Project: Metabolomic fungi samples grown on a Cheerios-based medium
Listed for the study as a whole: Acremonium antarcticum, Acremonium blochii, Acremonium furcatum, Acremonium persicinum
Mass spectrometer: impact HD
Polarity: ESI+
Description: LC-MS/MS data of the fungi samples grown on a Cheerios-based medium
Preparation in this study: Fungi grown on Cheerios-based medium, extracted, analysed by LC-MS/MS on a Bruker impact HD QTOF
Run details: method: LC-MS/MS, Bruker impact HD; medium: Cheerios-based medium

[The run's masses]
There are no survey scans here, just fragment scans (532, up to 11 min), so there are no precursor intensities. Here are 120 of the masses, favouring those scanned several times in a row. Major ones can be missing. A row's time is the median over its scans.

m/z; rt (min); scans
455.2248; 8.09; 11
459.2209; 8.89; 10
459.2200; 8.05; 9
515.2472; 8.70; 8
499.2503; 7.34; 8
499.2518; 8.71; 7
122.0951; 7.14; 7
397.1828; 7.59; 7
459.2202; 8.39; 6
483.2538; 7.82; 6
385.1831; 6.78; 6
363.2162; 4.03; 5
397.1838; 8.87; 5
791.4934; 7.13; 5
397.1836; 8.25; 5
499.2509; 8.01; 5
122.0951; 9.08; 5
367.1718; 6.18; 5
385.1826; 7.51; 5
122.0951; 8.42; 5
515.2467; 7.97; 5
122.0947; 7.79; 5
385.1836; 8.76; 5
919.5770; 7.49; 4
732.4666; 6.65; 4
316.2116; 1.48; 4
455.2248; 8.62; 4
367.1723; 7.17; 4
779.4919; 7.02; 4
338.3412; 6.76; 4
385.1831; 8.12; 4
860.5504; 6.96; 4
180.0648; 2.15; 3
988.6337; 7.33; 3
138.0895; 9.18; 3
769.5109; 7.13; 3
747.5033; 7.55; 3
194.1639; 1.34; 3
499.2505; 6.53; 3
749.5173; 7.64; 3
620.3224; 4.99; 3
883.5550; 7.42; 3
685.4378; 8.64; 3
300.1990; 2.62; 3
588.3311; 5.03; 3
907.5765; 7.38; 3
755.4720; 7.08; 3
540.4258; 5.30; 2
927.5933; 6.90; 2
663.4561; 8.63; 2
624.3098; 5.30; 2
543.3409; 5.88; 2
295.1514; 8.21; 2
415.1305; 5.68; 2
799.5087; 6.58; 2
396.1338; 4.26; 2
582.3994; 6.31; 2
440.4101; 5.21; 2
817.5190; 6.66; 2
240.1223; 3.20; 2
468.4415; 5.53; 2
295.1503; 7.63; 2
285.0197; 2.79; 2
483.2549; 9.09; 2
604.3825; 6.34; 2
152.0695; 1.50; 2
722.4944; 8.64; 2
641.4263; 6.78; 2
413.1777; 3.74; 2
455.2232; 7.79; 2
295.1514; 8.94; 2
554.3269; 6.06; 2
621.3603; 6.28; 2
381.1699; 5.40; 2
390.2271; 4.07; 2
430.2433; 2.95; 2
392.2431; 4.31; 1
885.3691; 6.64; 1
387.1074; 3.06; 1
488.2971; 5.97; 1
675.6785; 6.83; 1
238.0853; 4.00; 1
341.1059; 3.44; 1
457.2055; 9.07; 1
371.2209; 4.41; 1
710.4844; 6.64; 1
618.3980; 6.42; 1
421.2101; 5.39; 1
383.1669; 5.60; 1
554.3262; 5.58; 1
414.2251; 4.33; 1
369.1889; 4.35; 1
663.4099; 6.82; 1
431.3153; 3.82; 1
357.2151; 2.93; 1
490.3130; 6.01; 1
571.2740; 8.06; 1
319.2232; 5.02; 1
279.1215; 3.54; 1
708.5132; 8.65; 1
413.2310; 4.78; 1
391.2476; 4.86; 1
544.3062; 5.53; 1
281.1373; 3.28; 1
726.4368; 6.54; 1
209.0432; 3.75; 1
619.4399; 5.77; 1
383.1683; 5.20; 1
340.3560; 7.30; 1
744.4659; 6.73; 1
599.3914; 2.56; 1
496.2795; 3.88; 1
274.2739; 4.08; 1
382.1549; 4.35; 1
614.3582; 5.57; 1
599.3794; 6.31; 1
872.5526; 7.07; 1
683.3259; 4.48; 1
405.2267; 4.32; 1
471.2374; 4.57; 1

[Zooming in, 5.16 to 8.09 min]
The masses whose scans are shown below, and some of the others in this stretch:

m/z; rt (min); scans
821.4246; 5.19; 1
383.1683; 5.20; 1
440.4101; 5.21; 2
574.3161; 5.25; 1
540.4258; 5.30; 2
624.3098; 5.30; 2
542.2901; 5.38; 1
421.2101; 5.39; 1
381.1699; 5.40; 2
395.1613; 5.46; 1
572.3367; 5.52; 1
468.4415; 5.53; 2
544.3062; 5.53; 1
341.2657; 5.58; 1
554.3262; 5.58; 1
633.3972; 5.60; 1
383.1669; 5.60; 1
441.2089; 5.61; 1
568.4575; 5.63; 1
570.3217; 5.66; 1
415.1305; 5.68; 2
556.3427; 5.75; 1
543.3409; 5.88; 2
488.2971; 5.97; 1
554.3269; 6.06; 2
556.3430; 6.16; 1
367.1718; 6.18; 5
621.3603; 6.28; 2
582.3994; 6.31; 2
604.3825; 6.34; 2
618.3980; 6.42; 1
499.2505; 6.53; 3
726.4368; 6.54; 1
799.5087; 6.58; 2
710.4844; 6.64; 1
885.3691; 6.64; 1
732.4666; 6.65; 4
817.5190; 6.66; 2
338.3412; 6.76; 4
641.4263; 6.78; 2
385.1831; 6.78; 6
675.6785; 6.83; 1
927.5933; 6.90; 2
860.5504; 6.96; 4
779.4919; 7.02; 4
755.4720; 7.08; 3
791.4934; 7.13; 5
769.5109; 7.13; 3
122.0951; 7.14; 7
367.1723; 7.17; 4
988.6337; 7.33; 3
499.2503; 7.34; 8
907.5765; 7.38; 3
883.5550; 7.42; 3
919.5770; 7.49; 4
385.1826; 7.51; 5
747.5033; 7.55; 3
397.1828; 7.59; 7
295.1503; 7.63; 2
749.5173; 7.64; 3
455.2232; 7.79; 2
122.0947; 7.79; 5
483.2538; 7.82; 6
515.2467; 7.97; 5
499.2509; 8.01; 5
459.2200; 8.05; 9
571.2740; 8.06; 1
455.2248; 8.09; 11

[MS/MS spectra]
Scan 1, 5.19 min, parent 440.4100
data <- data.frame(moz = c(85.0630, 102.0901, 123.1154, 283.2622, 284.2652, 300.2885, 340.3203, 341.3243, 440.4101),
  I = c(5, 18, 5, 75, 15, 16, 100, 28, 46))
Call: Likely formula C27H53NO3 ([M+H]+, ion C27H54NO3+).

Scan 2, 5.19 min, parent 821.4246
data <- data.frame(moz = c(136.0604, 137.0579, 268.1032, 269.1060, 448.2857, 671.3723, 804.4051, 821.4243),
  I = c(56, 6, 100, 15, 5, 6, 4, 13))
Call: Ion formula probably C48H62NaO10+. This ion alone may not settle the call. Much of the strong signal is not assigned to this ion.

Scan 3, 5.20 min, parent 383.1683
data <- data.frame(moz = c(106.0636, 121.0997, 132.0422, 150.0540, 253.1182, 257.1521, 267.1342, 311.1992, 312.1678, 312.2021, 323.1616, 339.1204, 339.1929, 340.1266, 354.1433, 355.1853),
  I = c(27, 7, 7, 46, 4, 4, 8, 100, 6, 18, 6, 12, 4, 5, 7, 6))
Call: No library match. No confident formula. By mass alone: 121.0997 C9H13+, 106.0636 C7H8N+.

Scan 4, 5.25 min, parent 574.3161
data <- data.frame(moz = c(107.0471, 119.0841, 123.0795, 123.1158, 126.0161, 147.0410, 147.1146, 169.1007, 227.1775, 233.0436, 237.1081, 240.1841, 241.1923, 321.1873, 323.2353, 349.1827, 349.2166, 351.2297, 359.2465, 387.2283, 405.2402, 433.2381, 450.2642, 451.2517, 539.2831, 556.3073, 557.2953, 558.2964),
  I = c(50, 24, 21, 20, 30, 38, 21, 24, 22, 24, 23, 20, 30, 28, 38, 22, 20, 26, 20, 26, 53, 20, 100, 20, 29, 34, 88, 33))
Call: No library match. No confident formula. By mass alone: 123.1158 C9H15+, 123.0795 C8H11O+, 119.0841 C9H11+.

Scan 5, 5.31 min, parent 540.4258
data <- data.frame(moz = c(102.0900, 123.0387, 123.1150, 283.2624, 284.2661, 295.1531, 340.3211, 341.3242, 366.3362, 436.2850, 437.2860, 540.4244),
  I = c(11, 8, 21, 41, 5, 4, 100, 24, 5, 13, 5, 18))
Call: Ion formula probably C31H58NO6+. This scan alone may not settle the call.

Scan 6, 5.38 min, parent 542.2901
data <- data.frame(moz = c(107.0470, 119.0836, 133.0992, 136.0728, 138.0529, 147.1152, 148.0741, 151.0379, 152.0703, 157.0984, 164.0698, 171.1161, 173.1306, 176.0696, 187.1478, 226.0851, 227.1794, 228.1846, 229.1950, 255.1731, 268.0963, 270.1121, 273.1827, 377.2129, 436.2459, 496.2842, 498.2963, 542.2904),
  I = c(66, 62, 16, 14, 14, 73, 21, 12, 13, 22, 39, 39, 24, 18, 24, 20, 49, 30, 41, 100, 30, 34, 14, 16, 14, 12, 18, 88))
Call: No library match. No confident formula. Losses from the precursor: CO2 to 498.2963. By mass alone: 173.1306 C13H17+, 171.1161 C13H15+, 147.1152 C11H15+.

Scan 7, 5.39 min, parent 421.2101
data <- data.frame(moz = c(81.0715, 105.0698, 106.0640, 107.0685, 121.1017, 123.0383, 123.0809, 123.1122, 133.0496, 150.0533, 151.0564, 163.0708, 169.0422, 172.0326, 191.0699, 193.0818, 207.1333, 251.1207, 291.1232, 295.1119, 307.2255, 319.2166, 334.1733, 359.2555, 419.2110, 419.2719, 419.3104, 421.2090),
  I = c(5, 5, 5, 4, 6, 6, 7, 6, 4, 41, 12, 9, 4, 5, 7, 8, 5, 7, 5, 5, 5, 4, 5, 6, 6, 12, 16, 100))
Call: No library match. No confident formula. By mass alone: 106.0640 C7H8N+, 105.0698 C8H9+.

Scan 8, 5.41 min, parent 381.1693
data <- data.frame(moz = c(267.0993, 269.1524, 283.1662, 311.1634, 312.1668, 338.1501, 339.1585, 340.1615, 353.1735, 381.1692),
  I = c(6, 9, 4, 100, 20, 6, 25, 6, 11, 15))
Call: Ion formula C23H25O5+; adduct and structure open. This scan alone may not settle the call.

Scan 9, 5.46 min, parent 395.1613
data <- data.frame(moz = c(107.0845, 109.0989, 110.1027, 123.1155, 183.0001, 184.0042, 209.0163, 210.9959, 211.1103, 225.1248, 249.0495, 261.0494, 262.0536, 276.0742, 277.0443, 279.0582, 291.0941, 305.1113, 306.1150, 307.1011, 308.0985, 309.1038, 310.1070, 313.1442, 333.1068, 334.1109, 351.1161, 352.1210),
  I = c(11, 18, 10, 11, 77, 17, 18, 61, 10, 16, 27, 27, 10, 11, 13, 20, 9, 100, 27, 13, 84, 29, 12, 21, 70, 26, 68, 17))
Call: Probably not a sample metabolite as such: calcium adduct ion, CaC13H31N4O5S+. (p = 0.65)

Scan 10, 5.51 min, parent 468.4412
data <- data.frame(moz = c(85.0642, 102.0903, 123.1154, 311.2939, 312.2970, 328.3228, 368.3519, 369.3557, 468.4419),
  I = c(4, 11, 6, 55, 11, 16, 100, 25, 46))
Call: Ion formula probably C29H58NO3+. This scan alone may not settle the call.

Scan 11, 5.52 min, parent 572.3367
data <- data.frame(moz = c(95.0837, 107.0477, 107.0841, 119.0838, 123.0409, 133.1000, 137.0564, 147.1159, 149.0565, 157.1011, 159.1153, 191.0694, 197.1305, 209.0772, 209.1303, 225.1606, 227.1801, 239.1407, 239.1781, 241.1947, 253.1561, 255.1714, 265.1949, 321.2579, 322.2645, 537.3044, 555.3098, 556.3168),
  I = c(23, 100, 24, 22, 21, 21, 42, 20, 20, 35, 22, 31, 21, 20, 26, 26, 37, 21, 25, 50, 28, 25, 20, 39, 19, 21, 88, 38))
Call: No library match. No confident formula. By mass alone: 159.1153 C12H15+, 147.1159 C11H15+, 133.1000 C10H13+, 119.0838 C9H11+, 107.0841 C8H11+.

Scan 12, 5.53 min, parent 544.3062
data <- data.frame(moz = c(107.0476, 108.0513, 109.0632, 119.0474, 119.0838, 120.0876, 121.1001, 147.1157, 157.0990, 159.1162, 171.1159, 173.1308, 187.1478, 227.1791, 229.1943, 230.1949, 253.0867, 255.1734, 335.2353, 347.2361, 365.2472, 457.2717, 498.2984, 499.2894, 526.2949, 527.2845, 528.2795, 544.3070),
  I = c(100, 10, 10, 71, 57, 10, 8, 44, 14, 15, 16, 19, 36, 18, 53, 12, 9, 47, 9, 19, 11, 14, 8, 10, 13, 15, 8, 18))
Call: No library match. No confident formula. By mass alone: 173.1308 C13H17+, 171.1159 C13H15+, 159.1162 C12H15+, 147.1157 C11H15+, 121.1001 C9H13+, 119.0838 C9H11+.

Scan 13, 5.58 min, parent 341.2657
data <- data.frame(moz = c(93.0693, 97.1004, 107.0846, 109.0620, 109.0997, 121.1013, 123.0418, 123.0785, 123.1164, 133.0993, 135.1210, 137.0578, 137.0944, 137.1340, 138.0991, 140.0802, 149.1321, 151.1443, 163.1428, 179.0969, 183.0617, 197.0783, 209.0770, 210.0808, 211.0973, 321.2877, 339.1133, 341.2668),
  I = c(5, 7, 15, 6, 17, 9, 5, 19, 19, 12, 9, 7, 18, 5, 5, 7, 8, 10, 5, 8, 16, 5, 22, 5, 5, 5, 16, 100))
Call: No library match. No confident formula. By mass alone: 163.1428 C7H19N2O2+, 140.0802 C6H10N3O+, 133.0993 C10H13+, 123.1164 C9H15+, 109.0997 C8H13+, 107.0846 C8H11+, 97.1004 C7H13+, 93.0693 C7H9+.

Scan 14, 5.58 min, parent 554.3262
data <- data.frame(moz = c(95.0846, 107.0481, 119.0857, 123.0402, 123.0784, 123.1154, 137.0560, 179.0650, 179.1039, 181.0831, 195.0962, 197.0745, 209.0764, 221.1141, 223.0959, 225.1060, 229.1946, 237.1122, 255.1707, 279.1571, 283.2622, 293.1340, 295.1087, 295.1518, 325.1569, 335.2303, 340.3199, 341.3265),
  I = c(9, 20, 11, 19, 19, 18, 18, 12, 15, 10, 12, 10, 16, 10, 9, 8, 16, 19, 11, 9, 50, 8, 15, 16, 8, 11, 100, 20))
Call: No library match. No confident formula. By mass alone: 123.1154 C9H15+, 95.0846 C7H11+.

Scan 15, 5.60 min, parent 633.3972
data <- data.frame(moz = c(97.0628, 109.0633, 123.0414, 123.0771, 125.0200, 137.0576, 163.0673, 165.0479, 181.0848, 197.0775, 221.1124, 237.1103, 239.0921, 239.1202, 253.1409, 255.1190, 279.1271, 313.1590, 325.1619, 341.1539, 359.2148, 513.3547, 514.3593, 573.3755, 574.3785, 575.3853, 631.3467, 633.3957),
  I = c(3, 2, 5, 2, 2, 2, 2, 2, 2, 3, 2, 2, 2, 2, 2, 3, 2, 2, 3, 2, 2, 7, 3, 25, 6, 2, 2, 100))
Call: Ion formula probably C34H58NaO9+. (p = 0.81).
Fragment ions: m/z 109.0633 C7H9O+; m/z 123.0771 C6H12NaO+; m/z 125.0200 C4H6NaO3+; m/z 137.0576 C8H9O2+; m/z 197.0775 C8H14NaO4+; m/z 221.1124 C11H18NaO3+; m/z 237.1103 C13H17O4+; m/z 253.1409 C14H21O4+; m/z 255.1190 C11H20NaO5+; m/z 313.1590 C14H26NaO6+; m/z 325.1619 C17H25O6+; m/z 341.1539 C15H26NaO7+; m/z 359.2148 C20H32NaO4+; m/z 513.3547 C32H49O5+; m/z 573.3755 C34H53O7+; m/z 575.3853 C32H56NaO7+ (C2H2O2 lost); m/z 633.3957 precursor

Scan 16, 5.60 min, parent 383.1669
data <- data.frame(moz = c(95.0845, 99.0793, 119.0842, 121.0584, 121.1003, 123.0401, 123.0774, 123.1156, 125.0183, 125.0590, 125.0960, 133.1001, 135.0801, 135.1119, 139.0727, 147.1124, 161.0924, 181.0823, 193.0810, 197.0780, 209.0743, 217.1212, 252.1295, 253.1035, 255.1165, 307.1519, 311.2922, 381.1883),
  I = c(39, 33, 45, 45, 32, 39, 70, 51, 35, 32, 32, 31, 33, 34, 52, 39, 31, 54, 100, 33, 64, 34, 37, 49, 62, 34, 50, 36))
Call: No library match. Ranked ion formulas (unconfirmed): C15H23N6O6+ 0.12. By mass alone: 135.1119 C5H15N2O2+, 135.0801 C9H11O+, 133.1001 C10H13+, 125.0590 C7H9O2+, 123.1156 C9H15+, 121.1003 C9H13+, 119.0842 C9H11+, 95.0845 C7H11+.

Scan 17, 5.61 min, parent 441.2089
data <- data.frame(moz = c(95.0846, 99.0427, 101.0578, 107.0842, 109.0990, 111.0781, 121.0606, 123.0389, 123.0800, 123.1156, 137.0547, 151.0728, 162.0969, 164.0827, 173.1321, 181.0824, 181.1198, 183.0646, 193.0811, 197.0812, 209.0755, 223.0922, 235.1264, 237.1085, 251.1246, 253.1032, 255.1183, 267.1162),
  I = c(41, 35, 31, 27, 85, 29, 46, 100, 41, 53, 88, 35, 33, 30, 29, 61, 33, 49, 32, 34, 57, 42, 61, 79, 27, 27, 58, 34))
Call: Likely formula C20H34O9 ([M+Na]+, ion C20H34NaO9+). This scan alone may not settle the call. (p = 0.73).
Fragment ions: m/z 95.0846 C7H11+; m/z 99.0427 C5H7O2+; m/z 107.0842 C8H11+; m/z 111.0781 C5H12NaO+; m/z 121.0606 C6H10NaO+; m/z 123.0800 C8H11O+; m/z 123.1156 C9H15+; m/z 164.0827 C10H12O2+•; m/z 183.0646 C9H11O4+; m/z 193.0811 C9H14NaO3+; m/z 223.0922 C10H16NaO4+; m/z 237.1085 C11H18NaO4+; m/z 253.1032 C11H18NaO5+; m/z 255.1183 C11H20NaO5+

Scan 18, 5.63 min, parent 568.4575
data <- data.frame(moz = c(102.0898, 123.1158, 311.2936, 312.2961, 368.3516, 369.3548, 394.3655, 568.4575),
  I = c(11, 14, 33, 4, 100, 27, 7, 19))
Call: Ion formula probably C33H62NO6+. This scan alone may not settle the call.

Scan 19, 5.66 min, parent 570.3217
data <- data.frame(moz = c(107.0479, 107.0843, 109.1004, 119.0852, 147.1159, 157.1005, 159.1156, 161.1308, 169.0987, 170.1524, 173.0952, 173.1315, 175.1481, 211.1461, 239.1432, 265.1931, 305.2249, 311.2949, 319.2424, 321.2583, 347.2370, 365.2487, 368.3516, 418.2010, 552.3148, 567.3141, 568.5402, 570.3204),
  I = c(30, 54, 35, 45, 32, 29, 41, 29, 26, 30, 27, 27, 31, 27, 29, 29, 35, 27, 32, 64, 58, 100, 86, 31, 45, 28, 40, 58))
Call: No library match. No confident formula. By mass alone: 173.1315 C13H17+, 161.1308 C12H17+, 159.1156 C12H15+, 157.1005 C12H13+, 147.1159 C11H15+, 119.0852 C9H11+, 109.1004 C8H13+, 107.0843 C8H11+.

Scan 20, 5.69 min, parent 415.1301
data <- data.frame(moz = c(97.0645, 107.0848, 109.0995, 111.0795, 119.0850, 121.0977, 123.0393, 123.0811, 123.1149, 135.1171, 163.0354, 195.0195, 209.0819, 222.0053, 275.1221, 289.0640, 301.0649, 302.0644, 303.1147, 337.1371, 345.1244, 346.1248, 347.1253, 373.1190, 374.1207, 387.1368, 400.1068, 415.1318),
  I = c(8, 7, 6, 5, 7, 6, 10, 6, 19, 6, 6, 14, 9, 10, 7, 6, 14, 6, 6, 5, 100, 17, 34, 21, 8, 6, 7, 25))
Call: Ion formula probably C23H24ClO5+. This scan alone may not settle the call.

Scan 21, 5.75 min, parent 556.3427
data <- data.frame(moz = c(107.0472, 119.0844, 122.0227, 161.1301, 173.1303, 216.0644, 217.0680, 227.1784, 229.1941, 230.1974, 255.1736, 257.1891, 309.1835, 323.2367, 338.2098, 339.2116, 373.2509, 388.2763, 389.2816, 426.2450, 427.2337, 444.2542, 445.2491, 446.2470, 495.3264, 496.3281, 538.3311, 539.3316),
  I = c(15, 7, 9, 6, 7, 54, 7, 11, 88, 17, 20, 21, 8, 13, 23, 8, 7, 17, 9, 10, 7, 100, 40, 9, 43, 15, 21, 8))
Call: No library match. No confident formula. By mass alone: 173.1303 C13H17+, 119.0844 C9H11+.

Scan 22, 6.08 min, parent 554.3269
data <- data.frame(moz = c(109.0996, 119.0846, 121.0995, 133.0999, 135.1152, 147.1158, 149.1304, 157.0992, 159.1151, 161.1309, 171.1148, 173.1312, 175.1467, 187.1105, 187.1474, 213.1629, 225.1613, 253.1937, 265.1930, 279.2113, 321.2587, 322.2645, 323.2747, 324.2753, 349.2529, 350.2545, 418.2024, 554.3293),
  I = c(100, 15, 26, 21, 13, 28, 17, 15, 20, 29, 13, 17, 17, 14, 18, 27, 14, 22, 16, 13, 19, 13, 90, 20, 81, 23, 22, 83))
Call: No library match. No confident formula. By mass alone: 173.1312 C13H17+, 171.1148 C13H15+, 161.1309 C12H17+, 159.1151 C12H15+, 157.0992 C12H13+, 147.1158 C11H15+, 135.1152 C10H15+, 133.0999 C10H13+, 121.0995 C9H13+, 119.0846 C9H11+, 109.0996 C8H13+.

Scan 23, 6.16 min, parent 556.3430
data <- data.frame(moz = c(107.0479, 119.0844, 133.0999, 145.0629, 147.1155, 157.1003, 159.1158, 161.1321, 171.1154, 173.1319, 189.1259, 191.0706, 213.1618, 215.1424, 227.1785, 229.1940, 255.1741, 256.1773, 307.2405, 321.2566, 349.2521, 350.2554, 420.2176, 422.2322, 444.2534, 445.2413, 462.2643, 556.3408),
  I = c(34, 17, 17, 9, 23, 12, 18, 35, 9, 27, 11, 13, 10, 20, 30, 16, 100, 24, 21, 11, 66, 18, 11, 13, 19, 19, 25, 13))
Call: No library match. No confident formula. By mass alone: 173.1319 C13H17+, 171.1154 C13H15+, 159.1158 C12H15+, 157.1003 C12H13+, 147.1155 C11H15+, 133.0999 C10H13+, 119.0844 C9H11+.

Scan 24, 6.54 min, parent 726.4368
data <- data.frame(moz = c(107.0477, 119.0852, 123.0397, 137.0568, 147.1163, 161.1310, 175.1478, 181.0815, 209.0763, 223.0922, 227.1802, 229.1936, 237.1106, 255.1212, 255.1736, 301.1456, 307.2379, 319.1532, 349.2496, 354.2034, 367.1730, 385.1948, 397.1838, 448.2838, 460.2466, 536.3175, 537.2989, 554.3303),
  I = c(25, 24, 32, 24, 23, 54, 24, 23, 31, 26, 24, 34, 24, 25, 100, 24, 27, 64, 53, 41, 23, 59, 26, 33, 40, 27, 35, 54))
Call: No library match. No confident formula. By mass alone: 161.1310 C12H17+, 147.1163 C11H15+, 119.0852 C9H11+.

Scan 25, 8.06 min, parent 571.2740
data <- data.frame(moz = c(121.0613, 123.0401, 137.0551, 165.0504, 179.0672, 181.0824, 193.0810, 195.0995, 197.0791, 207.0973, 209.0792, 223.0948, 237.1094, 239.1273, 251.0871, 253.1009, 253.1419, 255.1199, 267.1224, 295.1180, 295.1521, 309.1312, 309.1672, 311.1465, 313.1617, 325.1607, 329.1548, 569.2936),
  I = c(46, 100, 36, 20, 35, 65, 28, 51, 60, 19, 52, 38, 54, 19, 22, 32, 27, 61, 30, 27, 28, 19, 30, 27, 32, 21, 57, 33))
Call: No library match. Ranked ion formulas (unconfirmed): C25H45N2NaO9P+ 0.12.

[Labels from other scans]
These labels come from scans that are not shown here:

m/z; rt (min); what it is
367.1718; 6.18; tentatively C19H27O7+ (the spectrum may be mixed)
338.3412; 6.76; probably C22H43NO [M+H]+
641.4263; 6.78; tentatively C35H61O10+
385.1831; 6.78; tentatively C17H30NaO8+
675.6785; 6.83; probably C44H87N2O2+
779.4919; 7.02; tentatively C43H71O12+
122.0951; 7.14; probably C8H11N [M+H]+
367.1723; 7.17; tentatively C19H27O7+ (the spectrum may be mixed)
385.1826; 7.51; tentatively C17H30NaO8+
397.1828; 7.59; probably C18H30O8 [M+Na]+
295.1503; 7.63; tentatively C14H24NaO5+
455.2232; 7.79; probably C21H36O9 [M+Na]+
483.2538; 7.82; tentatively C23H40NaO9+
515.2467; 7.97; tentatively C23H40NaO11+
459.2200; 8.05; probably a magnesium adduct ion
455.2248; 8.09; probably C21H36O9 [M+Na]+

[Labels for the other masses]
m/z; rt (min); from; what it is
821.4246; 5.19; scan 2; tentatively C48H62NaO10+ (the spectrum may be mixed)
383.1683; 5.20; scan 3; not assigned
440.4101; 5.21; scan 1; probably C27H53NO3 [M+H]+
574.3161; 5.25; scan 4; not assigned
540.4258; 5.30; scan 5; tentatively C31H58NO6+
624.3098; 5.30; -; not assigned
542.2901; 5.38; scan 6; not assigned
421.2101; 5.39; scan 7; not assigned
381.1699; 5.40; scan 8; probably C23H25O5+
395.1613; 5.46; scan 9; probably a calcium adduct ion
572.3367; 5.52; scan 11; not assigned
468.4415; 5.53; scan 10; tentatively C29H58NO3+
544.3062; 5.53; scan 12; not assigned
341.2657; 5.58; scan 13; not assigned
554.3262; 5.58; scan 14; not assigned
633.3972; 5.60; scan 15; tentatively C34H58NaO9+
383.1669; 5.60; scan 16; not assigned
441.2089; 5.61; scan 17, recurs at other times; probably C20H34O9 [M+Na]+ (perhaps background, or a peak's tail)
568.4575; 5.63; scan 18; tentatively C33H62NO6+
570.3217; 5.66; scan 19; not assigned
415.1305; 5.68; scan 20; tentatively C23H24ClO5+
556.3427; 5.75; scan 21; not assigned
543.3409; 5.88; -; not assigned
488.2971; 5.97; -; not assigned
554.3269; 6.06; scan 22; not assigned
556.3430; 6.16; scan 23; not assigned
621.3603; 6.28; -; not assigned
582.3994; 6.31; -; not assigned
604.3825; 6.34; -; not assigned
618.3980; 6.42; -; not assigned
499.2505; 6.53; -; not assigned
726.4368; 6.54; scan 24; not assigned
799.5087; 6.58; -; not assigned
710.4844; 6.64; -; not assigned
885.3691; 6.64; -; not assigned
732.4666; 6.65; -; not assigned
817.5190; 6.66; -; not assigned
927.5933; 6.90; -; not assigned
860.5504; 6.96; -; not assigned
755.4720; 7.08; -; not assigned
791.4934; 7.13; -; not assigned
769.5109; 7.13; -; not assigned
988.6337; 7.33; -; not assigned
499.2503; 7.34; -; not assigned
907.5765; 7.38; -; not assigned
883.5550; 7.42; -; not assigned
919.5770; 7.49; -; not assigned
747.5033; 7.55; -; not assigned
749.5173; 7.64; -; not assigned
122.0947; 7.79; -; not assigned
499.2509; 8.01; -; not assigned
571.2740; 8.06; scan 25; not assigned